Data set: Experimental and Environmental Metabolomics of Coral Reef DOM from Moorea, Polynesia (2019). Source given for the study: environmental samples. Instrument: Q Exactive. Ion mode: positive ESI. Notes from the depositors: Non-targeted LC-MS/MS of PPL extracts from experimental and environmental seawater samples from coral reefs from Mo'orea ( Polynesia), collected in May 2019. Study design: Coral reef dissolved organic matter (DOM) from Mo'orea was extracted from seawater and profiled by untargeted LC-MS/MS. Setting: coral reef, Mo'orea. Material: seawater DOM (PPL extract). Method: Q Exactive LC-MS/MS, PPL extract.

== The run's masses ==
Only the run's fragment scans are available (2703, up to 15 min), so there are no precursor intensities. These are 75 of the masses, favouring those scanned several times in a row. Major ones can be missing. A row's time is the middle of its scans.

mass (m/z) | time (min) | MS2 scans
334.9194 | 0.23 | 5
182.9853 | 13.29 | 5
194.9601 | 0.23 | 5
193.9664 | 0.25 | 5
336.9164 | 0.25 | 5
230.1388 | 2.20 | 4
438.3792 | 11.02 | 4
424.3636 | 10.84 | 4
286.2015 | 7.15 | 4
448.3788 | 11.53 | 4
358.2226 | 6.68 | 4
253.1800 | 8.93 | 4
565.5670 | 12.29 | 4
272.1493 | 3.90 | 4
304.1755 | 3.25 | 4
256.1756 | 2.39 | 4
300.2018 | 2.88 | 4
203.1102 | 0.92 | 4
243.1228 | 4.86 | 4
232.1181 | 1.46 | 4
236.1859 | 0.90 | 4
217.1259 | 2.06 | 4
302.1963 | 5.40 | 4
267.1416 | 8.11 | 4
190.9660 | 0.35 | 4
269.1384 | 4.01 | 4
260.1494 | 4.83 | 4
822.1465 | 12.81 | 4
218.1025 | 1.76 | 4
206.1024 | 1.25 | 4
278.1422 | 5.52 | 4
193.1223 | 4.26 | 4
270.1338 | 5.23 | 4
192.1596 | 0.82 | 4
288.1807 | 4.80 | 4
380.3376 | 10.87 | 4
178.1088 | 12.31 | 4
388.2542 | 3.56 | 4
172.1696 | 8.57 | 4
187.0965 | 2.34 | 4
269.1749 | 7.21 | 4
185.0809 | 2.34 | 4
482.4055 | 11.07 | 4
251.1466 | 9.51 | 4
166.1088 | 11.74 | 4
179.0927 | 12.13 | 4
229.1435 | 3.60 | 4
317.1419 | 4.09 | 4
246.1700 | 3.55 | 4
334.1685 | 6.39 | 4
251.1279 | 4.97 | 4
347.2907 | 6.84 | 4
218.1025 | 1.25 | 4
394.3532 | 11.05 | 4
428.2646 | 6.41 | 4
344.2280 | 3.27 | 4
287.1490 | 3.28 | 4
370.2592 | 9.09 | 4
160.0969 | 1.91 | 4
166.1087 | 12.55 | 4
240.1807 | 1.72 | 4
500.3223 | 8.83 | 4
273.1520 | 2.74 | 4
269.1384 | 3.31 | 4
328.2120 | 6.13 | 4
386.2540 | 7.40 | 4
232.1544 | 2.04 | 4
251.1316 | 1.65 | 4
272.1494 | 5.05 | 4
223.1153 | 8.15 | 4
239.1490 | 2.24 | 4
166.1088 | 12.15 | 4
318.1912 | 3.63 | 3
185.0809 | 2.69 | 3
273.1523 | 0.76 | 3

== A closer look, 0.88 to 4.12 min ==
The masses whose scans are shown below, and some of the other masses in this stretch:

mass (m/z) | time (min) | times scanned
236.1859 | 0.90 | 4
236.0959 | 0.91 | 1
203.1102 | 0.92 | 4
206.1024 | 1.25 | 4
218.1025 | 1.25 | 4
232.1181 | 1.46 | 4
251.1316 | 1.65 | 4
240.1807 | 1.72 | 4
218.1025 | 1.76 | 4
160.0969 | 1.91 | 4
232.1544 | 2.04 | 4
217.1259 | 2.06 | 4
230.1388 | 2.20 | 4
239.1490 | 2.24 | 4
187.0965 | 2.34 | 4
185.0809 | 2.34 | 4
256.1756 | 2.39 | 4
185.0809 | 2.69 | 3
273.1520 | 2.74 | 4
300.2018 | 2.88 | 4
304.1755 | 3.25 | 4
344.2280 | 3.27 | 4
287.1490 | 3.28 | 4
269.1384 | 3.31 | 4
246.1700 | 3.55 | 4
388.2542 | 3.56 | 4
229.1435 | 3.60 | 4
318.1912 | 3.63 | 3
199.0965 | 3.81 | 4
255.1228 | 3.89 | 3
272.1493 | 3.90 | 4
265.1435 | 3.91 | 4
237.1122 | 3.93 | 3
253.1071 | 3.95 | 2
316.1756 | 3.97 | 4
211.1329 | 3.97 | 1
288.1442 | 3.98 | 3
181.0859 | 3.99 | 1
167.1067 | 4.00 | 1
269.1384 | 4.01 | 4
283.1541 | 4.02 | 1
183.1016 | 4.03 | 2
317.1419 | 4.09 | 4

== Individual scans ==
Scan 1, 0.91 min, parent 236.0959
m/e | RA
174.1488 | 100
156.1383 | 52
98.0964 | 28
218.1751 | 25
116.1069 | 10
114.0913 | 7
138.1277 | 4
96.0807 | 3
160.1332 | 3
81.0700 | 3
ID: Mass differences fit SO3 to 156.1383. Low-mass fragments fit 156.1383 C9H18NO+, 116.1069 C6H14NO+, 114.0913 C6H12NO+, 98.0964 C6H12N+. No confident formula. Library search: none.

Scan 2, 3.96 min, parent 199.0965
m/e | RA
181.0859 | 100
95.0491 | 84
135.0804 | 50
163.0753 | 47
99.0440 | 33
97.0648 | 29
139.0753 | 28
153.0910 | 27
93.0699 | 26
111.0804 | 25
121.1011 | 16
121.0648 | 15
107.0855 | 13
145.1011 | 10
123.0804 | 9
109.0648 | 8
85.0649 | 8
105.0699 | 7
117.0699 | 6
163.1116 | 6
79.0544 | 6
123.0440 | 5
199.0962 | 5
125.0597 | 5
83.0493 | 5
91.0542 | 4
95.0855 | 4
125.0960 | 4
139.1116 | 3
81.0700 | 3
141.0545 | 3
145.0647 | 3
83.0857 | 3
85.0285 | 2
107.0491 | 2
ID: Composition C10H15O4+; not identified further. (p = 1.00).
Peak assignments:
  79.0544 = C6H7+
  83.0493 = C5H7O+
  85.0649 = C5H9O+
  91.0542 = C7H7+
  93.0699 = C7H9+
  95.0491 = C6H7O+
  95.0855 = C7H11+
  97.0648 = C6H9O+
  99.0440 = C5H7O2+
  105.0699 = C8H9+ (C2H6O4 lost)
  107.0855 = C8H11+ (C2H4O4 lost)
  109.0648 = C7H9O+ (C3H6O3 lost)
  111.0804 = C7H11O+ (C3H4O3 lost)
  117.0699 = C9H9+
  121.0648 = C8H9O+ (C2H6O3 lost)
  123.0440 = C7H7O2+ (C3H8O2 lost)
  125.0597 = C7H9O2+ (C3H6O2 lost)
  139.0753 = C8H11O2+ (C2H4O2 lost)
  153.0910 = C9H13O2+ (CH2O2 lost)
  163.0753 = C10H11O2+ (2 H2O lost)
  181.0859 = C10H13O3+ (H2O lost)
  199.0962 = precursor

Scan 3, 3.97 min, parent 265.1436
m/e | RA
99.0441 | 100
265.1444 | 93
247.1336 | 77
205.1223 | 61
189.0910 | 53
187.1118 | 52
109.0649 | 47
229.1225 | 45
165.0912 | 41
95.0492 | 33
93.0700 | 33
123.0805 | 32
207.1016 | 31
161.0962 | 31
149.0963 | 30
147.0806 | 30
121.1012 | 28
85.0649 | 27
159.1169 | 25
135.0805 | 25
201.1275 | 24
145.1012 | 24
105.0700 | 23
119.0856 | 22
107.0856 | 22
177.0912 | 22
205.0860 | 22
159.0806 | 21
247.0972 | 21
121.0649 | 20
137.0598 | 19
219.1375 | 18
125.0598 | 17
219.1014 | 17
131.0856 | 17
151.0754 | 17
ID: Composition C15H21O4+; not identified further. (p = 1.00).
Peak assignments:
  85.0649 = C5H9O+
  93.0700 = C7H9+
  95.0492 = C6H7O+
  99.0441 = C5H7O2+
  105.0700 = C8H9+
  107.0856 = C8H11+
  109.0649 = C7H9O+
  119.0856 = C9H11+
  121.0649 = C8H9O+
  125.0598 = C7H9O2+
  131.0856 = C10H11+
  137.0598 = C8H9O2+
  145.1012 = C11H13+
  147.0806 = C10H11O+
  151.0754 = C9H11O2+
  159.0806 = C11H11O+
  159.1169 = C12H15+
  161.0962 = C11H13O+
  165.0912 = C10H13O2+
  177.0912 = C11H13O2+ (C4H8O2 lost)
  187.1118 = C13H15O+ (C2H6O3 lost)
  189.0910 = C12H13O2+ (C3H8O2 lost)
  201.1275 = C14H17O+ (CH2O2 + H2O lost)
  205.0860 = C12H13O3+ (C3H8O lost)
  205.1223 = C13H17O2+ (C2H4O2 lost)
  207.1016 = C12H15O3+ (C3H6O lost)
  219.1014 = C13H15O3+ (C2H6O lost)
  219.1375 = C14H19O2+ (CH2O2 lost)
  229.1225 = C15H17O2+ (2 H2O lost)
  247.1336 = C15H19O3+ (H2O lost)
  265.1444 = precursor

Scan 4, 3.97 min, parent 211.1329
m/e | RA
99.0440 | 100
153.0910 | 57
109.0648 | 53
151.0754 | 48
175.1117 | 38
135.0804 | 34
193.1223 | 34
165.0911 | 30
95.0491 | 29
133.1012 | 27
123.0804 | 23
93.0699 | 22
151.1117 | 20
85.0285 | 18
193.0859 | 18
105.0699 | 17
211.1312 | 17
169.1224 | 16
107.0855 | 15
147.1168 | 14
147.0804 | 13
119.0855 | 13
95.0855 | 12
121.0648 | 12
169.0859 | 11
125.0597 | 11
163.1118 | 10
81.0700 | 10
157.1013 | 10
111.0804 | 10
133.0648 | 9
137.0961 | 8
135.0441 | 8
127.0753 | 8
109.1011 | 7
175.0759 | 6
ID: Composition C12H19O3+; not identified further. (p = 1.00).
Peak assignments:
  81.0700 = C6H9+
  85.0285 = C4H5O2+
  93.0699 = C7H9+
  95.0491 = C6H7O+
  95.0855 = C7H11+
  99.0440 = C5H7O2+
  105.0699 = C8H9+
  107.0855 = C8H11+
  109.0648 = C7H9O+
  109.1011 = C8H13+
  111.0804 = C7H11O+
  119.0855 = C9H11+ (C3H8O3 lost)
  121.0648 = C8H9O+ (C4H10O2 lost)
  125.0597 = C7H9O2+ (C5H10O lost)
  127.0753 = C7H11O2+ (C5H8O lost)
  133.0648 = C9H9O+
  133.1012 = C10H13+ (C2H6O3 lost)
  137.0961 = C9H13O+ (C3H6O2 lost)
  147.0804 = C10H11O+
  147.1168 = C11H15+ (CH2O2 + H2O lost)
  151.0754 = C9H11O2+ (C3H8O lost)
  151.1117 = C10H15O+ (C2H4O2 lost)
  153.0910 = C9H13O2+ (C3H6O lost)
  157.1013 = C12H13+ (3 H2O lost)
  163.1118 = C11H15O+ (CH4O2 lost)
  165.0911 = C10H13O2+ (C2H6O lost)
  169.0859 = C9H13O3+ (C3H6 lost)
  169.1224 = C10H17O2+ (C2H2O lost)
  175.1117 = C12H15O+ (2 H2O lost)
  193.1223 = C12H17O2+ (H2O lost)
  211.1312 = precursor

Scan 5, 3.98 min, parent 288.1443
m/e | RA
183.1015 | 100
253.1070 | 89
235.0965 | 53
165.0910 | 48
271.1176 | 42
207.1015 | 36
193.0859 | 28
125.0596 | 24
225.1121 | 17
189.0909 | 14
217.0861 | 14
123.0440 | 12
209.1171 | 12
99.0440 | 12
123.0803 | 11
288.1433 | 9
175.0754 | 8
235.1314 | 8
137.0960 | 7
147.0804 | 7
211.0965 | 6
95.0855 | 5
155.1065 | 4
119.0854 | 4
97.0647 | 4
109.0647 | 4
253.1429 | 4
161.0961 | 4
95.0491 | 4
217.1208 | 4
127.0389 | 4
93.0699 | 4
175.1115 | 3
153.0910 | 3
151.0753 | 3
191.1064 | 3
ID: Likely formula C13H18O6 ([M+NH4]+, ion C13H22NO6+). (p = 1.00).
Peak assignments:
  95.0855 = C7H11+
  97.0647 = C6H9O+
  99.0440 = C5H7O2+
  109.0647 = C7H9O+
  119.0854 = C9H11+
  123.0440 = C7H7O2+
  125.0596 = C7H9O2+
  137.0960 = C9H13O+
  147.0804 = C10H11O+
  155.1065 = C9H15O2+
  165.0910 = C10H13O2+
  175.0754 = C11H11O2+
  183.1015 = C10H15O3+
  189.0909 = C12H13O2+
  193.0859 = C11H13O3+
  207.1015 = C12H15O3+
  209.1171 = C12H17O3+ (CH5NO3 lost)
  211.0965 = C11H15O4+ (C2H7NO2 lost)
  217.0861 = C13H13O3+
  225.1121 = C12H17O4+ (CH5NO2 lost)
  235.0965 = C13H15O4+ (2 H2O + NH3 lost)
  253.1070 = C13H17O5+ (H2O + NH3 lost)
  271.1176 = C13H19O6+ (NH3 lost)
  288.1433 = precursor

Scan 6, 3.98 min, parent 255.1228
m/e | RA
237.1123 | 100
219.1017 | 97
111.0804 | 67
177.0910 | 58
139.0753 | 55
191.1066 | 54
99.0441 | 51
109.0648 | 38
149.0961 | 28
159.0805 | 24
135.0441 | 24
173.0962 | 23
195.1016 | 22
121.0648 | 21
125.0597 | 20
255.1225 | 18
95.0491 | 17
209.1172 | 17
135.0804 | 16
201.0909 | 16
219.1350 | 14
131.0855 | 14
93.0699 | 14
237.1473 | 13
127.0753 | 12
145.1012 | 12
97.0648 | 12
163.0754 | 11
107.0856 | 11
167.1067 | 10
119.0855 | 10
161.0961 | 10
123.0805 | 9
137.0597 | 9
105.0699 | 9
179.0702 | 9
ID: Composition C13H19O5+; not identified further. (p = 1.00).
Peak assignments:
  93.0699 = C7H9+
  95.0491 = C6H7O+
  97.0648 = C6H9O+
  99.0441 = C5H7O2+
  105.0699 = C8H9+
  107.0856 = C8H11+
  109.0648 = C7H9O+
  111.0804 = C7H11O+
  119.0855 = C9H11+
  121.0648 = C8H9O+
  125.0597 = C7H9O2+
  127.0753 = C7H11O2+
  131.0855 = C10H11+
  135.0441 = C8H7O2+
  137.0597 = C8H9O2+
  139.0753 = C8H11O2+
  145.1012 = C11H13+
  159.0805 = C11H11O+
  161.0961 = C11H13O+ (C2H6O4 lost)
  163.0754 = C10H11O2+ (C3H8O3 lost)
  167.1067 = C10H15O2+ (C3H4O3 lost)
  173.0962 = C12H13O+
  177.0910 = C11H13O2+ (C2H6O3 lost)
  179.0702 = C10H11O3+ (C3H8O2 lost)
  191.1066 = C12H15O2+ (CH2O2 + H2O lost)
  195.1016 = C11H15O3+ (C2H4O2 lost)
  201.0909 = C13H13O2+ (3 H2O lost)
  209.1172 = C12H17O3+ (CH2O2 lost)
  219.1017 = C13H15O3+ (2 H2O lost)
  237.1123 = C13H17O4+ (H2O lost)
  255.1225 = precursor

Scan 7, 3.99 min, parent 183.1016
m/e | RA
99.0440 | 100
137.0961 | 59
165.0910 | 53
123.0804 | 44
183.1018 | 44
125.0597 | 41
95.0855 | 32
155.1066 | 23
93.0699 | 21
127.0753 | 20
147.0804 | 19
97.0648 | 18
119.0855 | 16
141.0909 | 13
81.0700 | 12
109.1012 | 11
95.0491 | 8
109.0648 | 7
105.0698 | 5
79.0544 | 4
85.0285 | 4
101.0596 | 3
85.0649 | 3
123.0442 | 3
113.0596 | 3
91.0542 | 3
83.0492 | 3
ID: Composition C10H15O3+; not identified further. (p = 1.00).
Peak assignments:
  79.0544 = C6H7+
  81.0700 = C6H9+
  93.0699 = C7H9+ (C3H6O3 lost)
  95.0491 = C6H7O+ (C4H8O2 lost)
  95.0855 = C7H11+ (C3H4O3 lost)
  97.0648 = C6H9O+ (C4H6O2 lost)
  99.0440 = C5H7O2+ (C5H8O lost)
  105.0698 = C8H9+ (C2H6O3 lost)
  109.0648 = C7H9O+ (C3H6O2 lost)
  109.1012 = C8H13+ (C2H2O3 lost)
  119.0855 = C9H11+ (CH2O2 + H2O lost)
  125.0597 = C7H9O2+ (C3H6O lost)
  127.0753 = C7H11O2+ (C3H4O lost)
  137.0961 = C9H13O+ (CH2O2 lost)
  141.0909 = C8H13O2+ (C2H2O lost)
  147.0804 = C10H11O+ (2 H2O lost)
  155.1066 = C9H15O2+ (CO lost)
  165.0910 = C10H13O2+ (H2O lost)
  183.1018 = precursor

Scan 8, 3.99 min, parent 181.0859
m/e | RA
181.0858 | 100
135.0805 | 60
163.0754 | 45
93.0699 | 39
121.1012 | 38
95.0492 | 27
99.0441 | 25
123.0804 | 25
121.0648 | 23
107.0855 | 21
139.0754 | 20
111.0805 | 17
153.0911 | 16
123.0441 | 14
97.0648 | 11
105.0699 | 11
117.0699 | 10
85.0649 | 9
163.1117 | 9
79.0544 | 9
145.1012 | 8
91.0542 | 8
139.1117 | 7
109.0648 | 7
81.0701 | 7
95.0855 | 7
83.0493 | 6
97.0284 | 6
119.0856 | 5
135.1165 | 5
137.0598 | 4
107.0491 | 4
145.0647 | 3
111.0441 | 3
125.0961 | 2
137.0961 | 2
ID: Composition C10H13O3+; not identified further. (p = 1.00).
Peak assignments:
  79.0544 = C6H7+
  81.0701 = C6H9+
  83.0493 = C5H7O+ (C5H6O2 lost)
  85.0649 = C5H9O+ (C5H4O2 lost)
  91.0542 = C7H7+ (C3H6O3 lost)
  93.0699 = C7H9+ (C3H4O3 lost)
  95.0492 = C6H7O+ (C4H6O2 lost)
  95.0855 = C7H11+ (C3H2O3 lost)
  97.0284 = C5H5O2+ (C5H8O lost)
  97.0648 = C6H9O+ (C4H4O2 lost)
  99.0441 = C5H7O2+ (C5H6O lost)
  105.0699 = C8H9+ (C2H4O3 lost)
  107.0491 = C7H7O+ (C3H6O2 lost)
  107.0855 = C8H11+ (C2H2O3 lost)
  109.0648 = C7H9O+ (C3H4O2 lost)
  111.0441 = C6H7O2+ (C4H6O lost)
  111.0805 = C7H11O+ (C3H2O2 lost)
  117.0699 = C9H9+ (CH2O2 + H2O lost)
  119.0856 = C9H11+ (CH2O3 lost)
  121.0648 = C8H9O+ (C2H4O2 lost)
  123.0441 = C7H7O2+ (C3H6O lost)
  125.0961 = C8H13O+ (C2O2 lost)
  137.0598 = C8H9O2+ (C2H4O lost)
  137.0961 = C9H13O+ (CO2 lost)
  139.0754 = C8H11O2+ (C2H2O lost)
  145.0647 = C10H9O+ (2 H2O lost)
  153.0911 = C9H13O2+ (CO lost)
  163.0754 = C10H11O2+ (H2O lost)
  181.0858 = precursor

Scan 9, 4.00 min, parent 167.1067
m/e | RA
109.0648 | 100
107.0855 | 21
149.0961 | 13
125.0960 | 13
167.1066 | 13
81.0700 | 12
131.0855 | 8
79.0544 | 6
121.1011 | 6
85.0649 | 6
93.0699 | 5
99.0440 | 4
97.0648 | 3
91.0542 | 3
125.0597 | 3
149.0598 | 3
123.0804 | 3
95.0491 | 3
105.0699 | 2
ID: Composition C10H15O2+; not identified further. (p = 1.00).
Peak assignments:
  79.0544 = C6H7+ (C4H8O2 lost)
  81.0700 = C6H9+ (C4H6O2 lost)
  85.0649 = C5H9O+ (C5H6O lost)
  93.0699 = C7H9+ (C3H6O2 lost)
  107.0855 = C8H11+ (C2H4O2 lost)
  109.0648 = C7H9O+ (C3H6O lost)
  125.0960 = C8H13O+ (C2H2O lost)
  131.0855 = C10H11+ (2 H2O lost)
  167.1066 = precursor

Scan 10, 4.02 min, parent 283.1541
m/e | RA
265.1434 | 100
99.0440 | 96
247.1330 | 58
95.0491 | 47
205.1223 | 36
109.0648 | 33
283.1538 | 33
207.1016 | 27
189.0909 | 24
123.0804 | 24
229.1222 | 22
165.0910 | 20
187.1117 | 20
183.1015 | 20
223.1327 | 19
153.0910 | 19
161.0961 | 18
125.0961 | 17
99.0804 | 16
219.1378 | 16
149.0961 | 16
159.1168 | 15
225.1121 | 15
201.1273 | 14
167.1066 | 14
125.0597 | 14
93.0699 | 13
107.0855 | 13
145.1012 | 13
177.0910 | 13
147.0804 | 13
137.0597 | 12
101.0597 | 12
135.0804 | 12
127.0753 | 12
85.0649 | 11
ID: Composition C15H23O5+; not identified further. (p = 1.00).
Peak assignments:
  85.0649 = C5H9O+
  93.0699 = C7H9+
  95.0491 = C6H7O+
  99.0440 = C5H7O2+
  99.0804 = C6H11O+
  101.0597 = C5H9O2+
  107.0855 = C8H11+
  109.0648 = C7H9O+
  125.0597 = C7H9O2+
  125.0961 = C8H13O+
  127.0753 = C7H11O2+
  137.0597 = C8H9O2+
  145.1012 = C11H13+
  147.0804 = C10H11O+
  153.0910 = C9H13O2+
  159.1168 = C12H15+
  161.0961 = C11H13O+
  165.0910 = C10H13O2+
  167.1066 = C10H15O2+
  177.0910 = C11H13O2+
  183.1015 = C10H15O3+
  187.1117 = C13H15O+
  189.0909 = C12H13O2+
  201.1273 = C14H17O+
  205.1223 = C13H17O2+ (C2H6O3 lost)
  207.1016 = C12H15O3+ (C3H8O2 lost)
  219.1378 = C14H19O2+ (CH2O2 + H2O lost)
  223.1327 = C13H19O3+ (C2H4O2 lost)
  225.1121 = C12H17O4+ (C3H6O lost)
  229.1222 = C15H17O2+ (3 H2O lost)
  247.1330 = C15H19O3+ (2 H2O lost)
  265.1434 = C15H21O4+ (H2O lost)
  283.1538 = precursor

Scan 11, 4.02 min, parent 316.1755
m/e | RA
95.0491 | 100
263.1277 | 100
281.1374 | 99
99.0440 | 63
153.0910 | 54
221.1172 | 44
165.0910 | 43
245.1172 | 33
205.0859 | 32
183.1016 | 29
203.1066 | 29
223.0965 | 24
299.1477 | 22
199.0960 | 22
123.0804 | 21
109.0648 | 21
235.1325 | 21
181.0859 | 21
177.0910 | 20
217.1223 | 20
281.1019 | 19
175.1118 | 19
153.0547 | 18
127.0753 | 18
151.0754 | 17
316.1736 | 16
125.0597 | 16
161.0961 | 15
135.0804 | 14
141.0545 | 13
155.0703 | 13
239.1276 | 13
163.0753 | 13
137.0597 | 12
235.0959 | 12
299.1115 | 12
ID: Likely formula C15H22O6 ([M+NH4]+, ion C15H26NO6+). (p = 0.99).
Peak assignments:
  95.0491 = C6H7O+
  99.0440 = C5H7O2+
  109.0648 = C7H9O+
  125.0597 = C7H9O2+
  127.0753 = C7H11O2+
  137.0597 = C8H9O2+
  141.0545 = C7H9O3+
  151.0754 = C9H11O2+
  153.0547 = C8H9O3+
  153.0910 = C9H13O2+
  155.0703 = C8H11O3+
  161.0961 = C11H13O+
  163.0753 = C10H11O2+
  165.0910 = C10H13O2+
  175.1118 = C12H15O+
  181.0859 = C10H13O3+
  183.1016 = C10H15O3+
  199.0960 = C10H15O4+
  203.1066 = C13H15O2+
  205.0859 = C12H13O3+
  217.1223 = C14H17O2+
  221.1172 = C13H17O3+
  223.0965 = C12H15O4+
  235.0959 = C13H15O4+
  235.1325 = C14H19O3+
  239.1276 = C13H19O4+ (C2H7NO2 lost)
  245.1172 = C15H17O3+
  263.1277 = C15H19O4+ (2 H2O + NH3 lost)
  316.1736 = precursor

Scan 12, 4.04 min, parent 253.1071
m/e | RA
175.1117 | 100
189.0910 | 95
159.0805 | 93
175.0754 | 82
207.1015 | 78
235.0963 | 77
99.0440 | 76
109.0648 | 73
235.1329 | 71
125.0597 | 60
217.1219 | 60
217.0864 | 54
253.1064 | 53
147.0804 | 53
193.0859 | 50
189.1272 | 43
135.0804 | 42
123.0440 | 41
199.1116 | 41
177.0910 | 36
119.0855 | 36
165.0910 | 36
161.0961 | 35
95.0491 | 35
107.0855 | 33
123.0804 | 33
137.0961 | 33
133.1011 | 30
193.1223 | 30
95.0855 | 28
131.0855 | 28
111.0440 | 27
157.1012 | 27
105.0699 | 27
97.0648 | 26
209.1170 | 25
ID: Composition C13H17O5+; not identified further. (p = 1.00).
Peak assignments:
  95.0491 = C6H7O+
  95.0855 = C7H11+
  97.0648 = C6H9O+
  99.0440 = C5H7O2+
  105.0699 = C8H9+
  107.0855 = C8H11+
  109.0648 = C7H9O+
  111.0440 = C6H7O2+
  119.0855 = C9H11+
  123.0440 = C7H7O2+
  125.0597 = C7H9O2+
  131.0855 = C10H11+
  133.1011 = C10H13+
  137.0961 = C9H13O+
  147.0804 = C10H11O+
  157.1012 = C12H13+ (CH4O5 lost)
  159.0805 = C11H11O+ (C2H6O4 lost)
  161.0961 = C11H13O+ (C2H4O4 lost)
  165.0910 = C10H13O2+ (C3H4O3 lost)
  175.0754 = C11H11O2+ (C2H6O3 lost)
  175.1117 = C12H15O+ (CH2O4 lost)
  177.0910 = C11H13O2+ (C2H4O3 lost)
  189.0910 = C12H13O2+ (CH2O2 + H2O lost)
  193.0859 = C11H13O3+ (C2H4O2 lost)
  207.1015 = C12H15O3+ (CH2O2 lost)
  209.1170 = C12H17O3+ (CO2 lost)
  217.0864 = C13H13O3+ (2 H2O lost)
  235.0963 = C13H15O4+ (H2O lost)
  253.1064 = precursor

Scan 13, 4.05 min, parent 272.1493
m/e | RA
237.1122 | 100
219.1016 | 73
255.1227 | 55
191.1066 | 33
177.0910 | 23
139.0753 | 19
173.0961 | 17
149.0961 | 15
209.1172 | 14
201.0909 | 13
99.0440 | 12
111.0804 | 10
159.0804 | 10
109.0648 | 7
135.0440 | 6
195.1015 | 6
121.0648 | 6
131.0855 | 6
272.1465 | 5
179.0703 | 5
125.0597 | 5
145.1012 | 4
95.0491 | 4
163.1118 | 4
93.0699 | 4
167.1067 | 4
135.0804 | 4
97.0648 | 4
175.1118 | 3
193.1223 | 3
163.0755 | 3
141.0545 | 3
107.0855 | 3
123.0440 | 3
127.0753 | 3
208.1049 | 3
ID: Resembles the [M+NH4]+ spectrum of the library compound (C=C1C(=O)OC2C1CCC(C)C1(CCC(=O)O1)C2(C)O, m/z 298.1649); the precursor differs by -C2H2. (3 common, 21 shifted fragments) So [M+NH4]+ of C13H18O5. The formula is firmer than the structure.
Peak assignments:
  93.0699 = C7H9+
  99.0440 = C5H7O2+
  107.0855 = C8H11+
  121.0648 = C8H9O+
  125.0597 = C7H9O2+
  131.0855 = C10H11+
  135.0440 = C8H7O2+
  139.0753 = C8H11O2+
  145.1012 = C11H13+
  159.0804 = C11H11O+
  163.0755 = C10H11O2+
  163.1118 = C11H15O+
  173.0961 = C12H13O+
  175.1118 = C12H15O+
  177.0910 = C11H13O2+
  191.1066 = C12H15O2+
  195.1015 = C11H15O3+ (C2H7NO2 lost)
  201.0909 = C13H13O2+
  209.1172 = C12H17O3+ (CH5NO2 lost)
  219.1016 = C13H15O3+ (2 H2O + NH3 lost)
  237.1122 = C13H17O4+ (H2O + NH3 lost)
  255.1227 = C13H19O5+ (NH3 lost)
  272.1465 = precursor

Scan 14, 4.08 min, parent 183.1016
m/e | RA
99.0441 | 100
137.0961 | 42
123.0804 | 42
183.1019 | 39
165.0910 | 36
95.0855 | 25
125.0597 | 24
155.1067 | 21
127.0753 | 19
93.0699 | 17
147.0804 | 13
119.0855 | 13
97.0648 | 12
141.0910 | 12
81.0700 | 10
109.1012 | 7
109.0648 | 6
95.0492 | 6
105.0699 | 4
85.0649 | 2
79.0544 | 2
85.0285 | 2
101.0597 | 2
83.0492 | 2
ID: Composition C10H15O3+; not identified further. (p = 1.00).
Peak assignments:
  81.0700 = C6H9+
  93.0699 = C7H9+ (C3H6O3 lost)
  95.0492 = C6H7O+ (C4H8O2 lost)
  95.0855 = C7H11+ (C3H4O3 lost)
  97.0648 = C6H9O+ (C4H6O2 lost)
  99.0441 = C5H7O2+ (C5H8O lost)
  109.0648 = C7H9O+ (C3H6O2 lost)
  109.1012 = C8H13+ (C2H2O3 lost)
  119.0855 = C9H11+ (CH2O2 + H2O lost)
  125.0597 = C7H9O2+ (C3H6O lost)
  127.0753 = C7H11O2+ (C3H4O lost)
  137.0961 = C9H13O+ (CH2O2 lost)
  141.0910 = C8H13O2+ (C2H2O lost)
  147.0804 = C10H11O+ (2 H2O lost)
  155.1067 = C9H15O2+ (CO lost)
  165.0910 = C10H13O2+ (H2O lost)
  183.1019 = precursor

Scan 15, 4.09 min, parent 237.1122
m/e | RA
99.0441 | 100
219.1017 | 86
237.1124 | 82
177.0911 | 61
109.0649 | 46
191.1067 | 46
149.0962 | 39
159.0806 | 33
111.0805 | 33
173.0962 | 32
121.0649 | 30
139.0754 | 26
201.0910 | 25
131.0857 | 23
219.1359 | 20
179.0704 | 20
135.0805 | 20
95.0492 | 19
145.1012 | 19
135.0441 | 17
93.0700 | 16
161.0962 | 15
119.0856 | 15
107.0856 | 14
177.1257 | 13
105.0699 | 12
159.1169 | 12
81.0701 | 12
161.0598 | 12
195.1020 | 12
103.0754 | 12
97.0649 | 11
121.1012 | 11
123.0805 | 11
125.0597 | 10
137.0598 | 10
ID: Elutes with scan 13, and together they fit one molecule, C13H18O5, as [M+NH4]+ there and [M+H-H2O]+ here. The ion is then C13H17O4+.
Peak assignments:
  81.0701 = C6H9+
  93.0700 = C7H9+
  95.0492 = C6H7O+
  97.0649 = C6H9O+
  99.0441 = C5H7O2+
  103.0754 = C5H11O2+
  105.0699 = C8H9+
  107.0856 = C8H11+
  109.0649 = C7H9O+
  111.0805 = C7H11O+
  119.0856 = C9H11+
  121.0649 = C8H9O+
  125.0597 = C7H9O2+
  131.0857 = C10H11+
  135.0441 = C8H7O2+
  137.0598 = C8H9O2+
  139.0754 = C8H11O2+ (C5H6O2 lost)
  145.1012 = C11H13+ (C2H4O4 lost)
  159.0806 = C11H11O+ (C2H6O3 lost)
  159.1169 = C12H15+ (CH2O4 lost)
  161.0598 = C10H9O2+ (C3H8O2 lost)
  161.0962 = C11H13O+ (C2H4O3 lost)
  173.0962 = C12H13O+ (CH2O2 + H2O lost)
  177.0911 = C11H13O2+ (C2H4O2 lost)
  179.0704 = C10H11O3+ (C3H6O lost)
  191.1067 = C12H15O2+ (CH2O2 lost)
  195.1020 = C11H15O3+ (C2H2O lost)
  201.0910 = C13H13O2+ (2 H2O lost)
  219.1017 = C13H15O3+ (H2O lost)
  237.1124 = precursor

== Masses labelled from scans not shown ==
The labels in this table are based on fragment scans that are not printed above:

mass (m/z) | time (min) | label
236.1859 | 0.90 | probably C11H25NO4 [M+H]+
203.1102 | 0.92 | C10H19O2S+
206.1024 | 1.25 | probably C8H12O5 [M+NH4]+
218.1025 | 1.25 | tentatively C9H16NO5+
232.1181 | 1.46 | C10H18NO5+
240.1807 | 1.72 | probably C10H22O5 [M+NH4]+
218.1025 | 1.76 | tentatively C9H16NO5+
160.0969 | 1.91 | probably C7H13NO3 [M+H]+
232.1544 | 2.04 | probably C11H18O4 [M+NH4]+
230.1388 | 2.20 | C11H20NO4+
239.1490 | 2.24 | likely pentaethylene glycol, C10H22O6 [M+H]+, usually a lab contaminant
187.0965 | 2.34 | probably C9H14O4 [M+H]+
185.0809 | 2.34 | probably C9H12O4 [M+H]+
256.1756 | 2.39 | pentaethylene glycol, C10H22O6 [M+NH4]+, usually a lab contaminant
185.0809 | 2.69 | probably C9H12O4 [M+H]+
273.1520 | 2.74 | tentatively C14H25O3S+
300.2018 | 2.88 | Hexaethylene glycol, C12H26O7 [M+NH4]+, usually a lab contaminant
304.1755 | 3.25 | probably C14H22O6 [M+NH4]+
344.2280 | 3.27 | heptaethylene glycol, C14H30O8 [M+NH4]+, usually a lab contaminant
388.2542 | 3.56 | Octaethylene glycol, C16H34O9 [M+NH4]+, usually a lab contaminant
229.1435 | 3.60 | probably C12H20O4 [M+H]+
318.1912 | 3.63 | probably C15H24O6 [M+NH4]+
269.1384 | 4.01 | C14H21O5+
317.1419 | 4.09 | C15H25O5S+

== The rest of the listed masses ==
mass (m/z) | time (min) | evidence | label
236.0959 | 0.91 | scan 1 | unknown
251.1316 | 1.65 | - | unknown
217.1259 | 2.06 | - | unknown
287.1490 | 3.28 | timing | probably [M+H]+ of the molecule that gives 304.1755 (C14H22O6)
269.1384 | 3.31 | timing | probably [M+H-H2O]+ of the molecule that gives 304.1755 (C14H22O6)
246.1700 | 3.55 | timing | probably [M+NH4]+ of the molecule that gives 229.1435 (C12H20O4)
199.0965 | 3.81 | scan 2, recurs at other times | C10H15O4+ (perhaps background, or a peak's tail)
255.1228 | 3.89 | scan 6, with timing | probably [M+H]+ of the molecule that gives 272.1493 (C13H18O5)
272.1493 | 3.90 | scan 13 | probably C13H18O5 [M+NH4]+
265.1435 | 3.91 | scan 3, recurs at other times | C15H21O4+ (perhaps background, or a peak's tail)
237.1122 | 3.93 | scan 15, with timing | probably [M+H-H2O]+ of the molecule that gives 272.1493 (C13H18O5)
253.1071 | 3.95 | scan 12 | C13H17O5+
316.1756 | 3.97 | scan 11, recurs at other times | probably C15H22O6 [M+NH4]+ (perhaps background, or a peak's tail)
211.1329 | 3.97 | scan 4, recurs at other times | C12H19O3+ (perhaps background, or a peak's tail)
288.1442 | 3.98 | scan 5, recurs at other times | probably C13H18O6 [M+NH4]+ (perhaps background, or a peak's tail)
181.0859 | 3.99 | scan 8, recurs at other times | C10H13O3+ (perhaps background, or a peak's tail)
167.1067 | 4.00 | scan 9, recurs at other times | C10H15O2+ (perhaps background, or a peak's tail)
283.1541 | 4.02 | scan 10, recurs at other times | C15H23O5+ (perhaps background, or a peak's tail)
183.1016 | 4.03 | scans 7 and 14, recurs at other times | C10H15O3+ (perhaps background, or a peak's tail)

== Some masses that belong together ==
- At 3.25 min, 3 masses probably come from one molecule, C14H22O6: 304.1755 [M+NH4]+, 287.1490 [M+H]+ and 269.1384 [M+H-H2O]+.
- At 3.60 min, 2 masses probably come from one molecule, C12H20O4: 229.1435 [M+H]+ and 246.1700 [M+NH4]+.
- At 3.90 min, 3 masses probably come from one molecule, C13H18O5: 272.1493 [M+NH4]+, 255.1228 [M+H]+ and 237.1122 [M+H-H2O]+.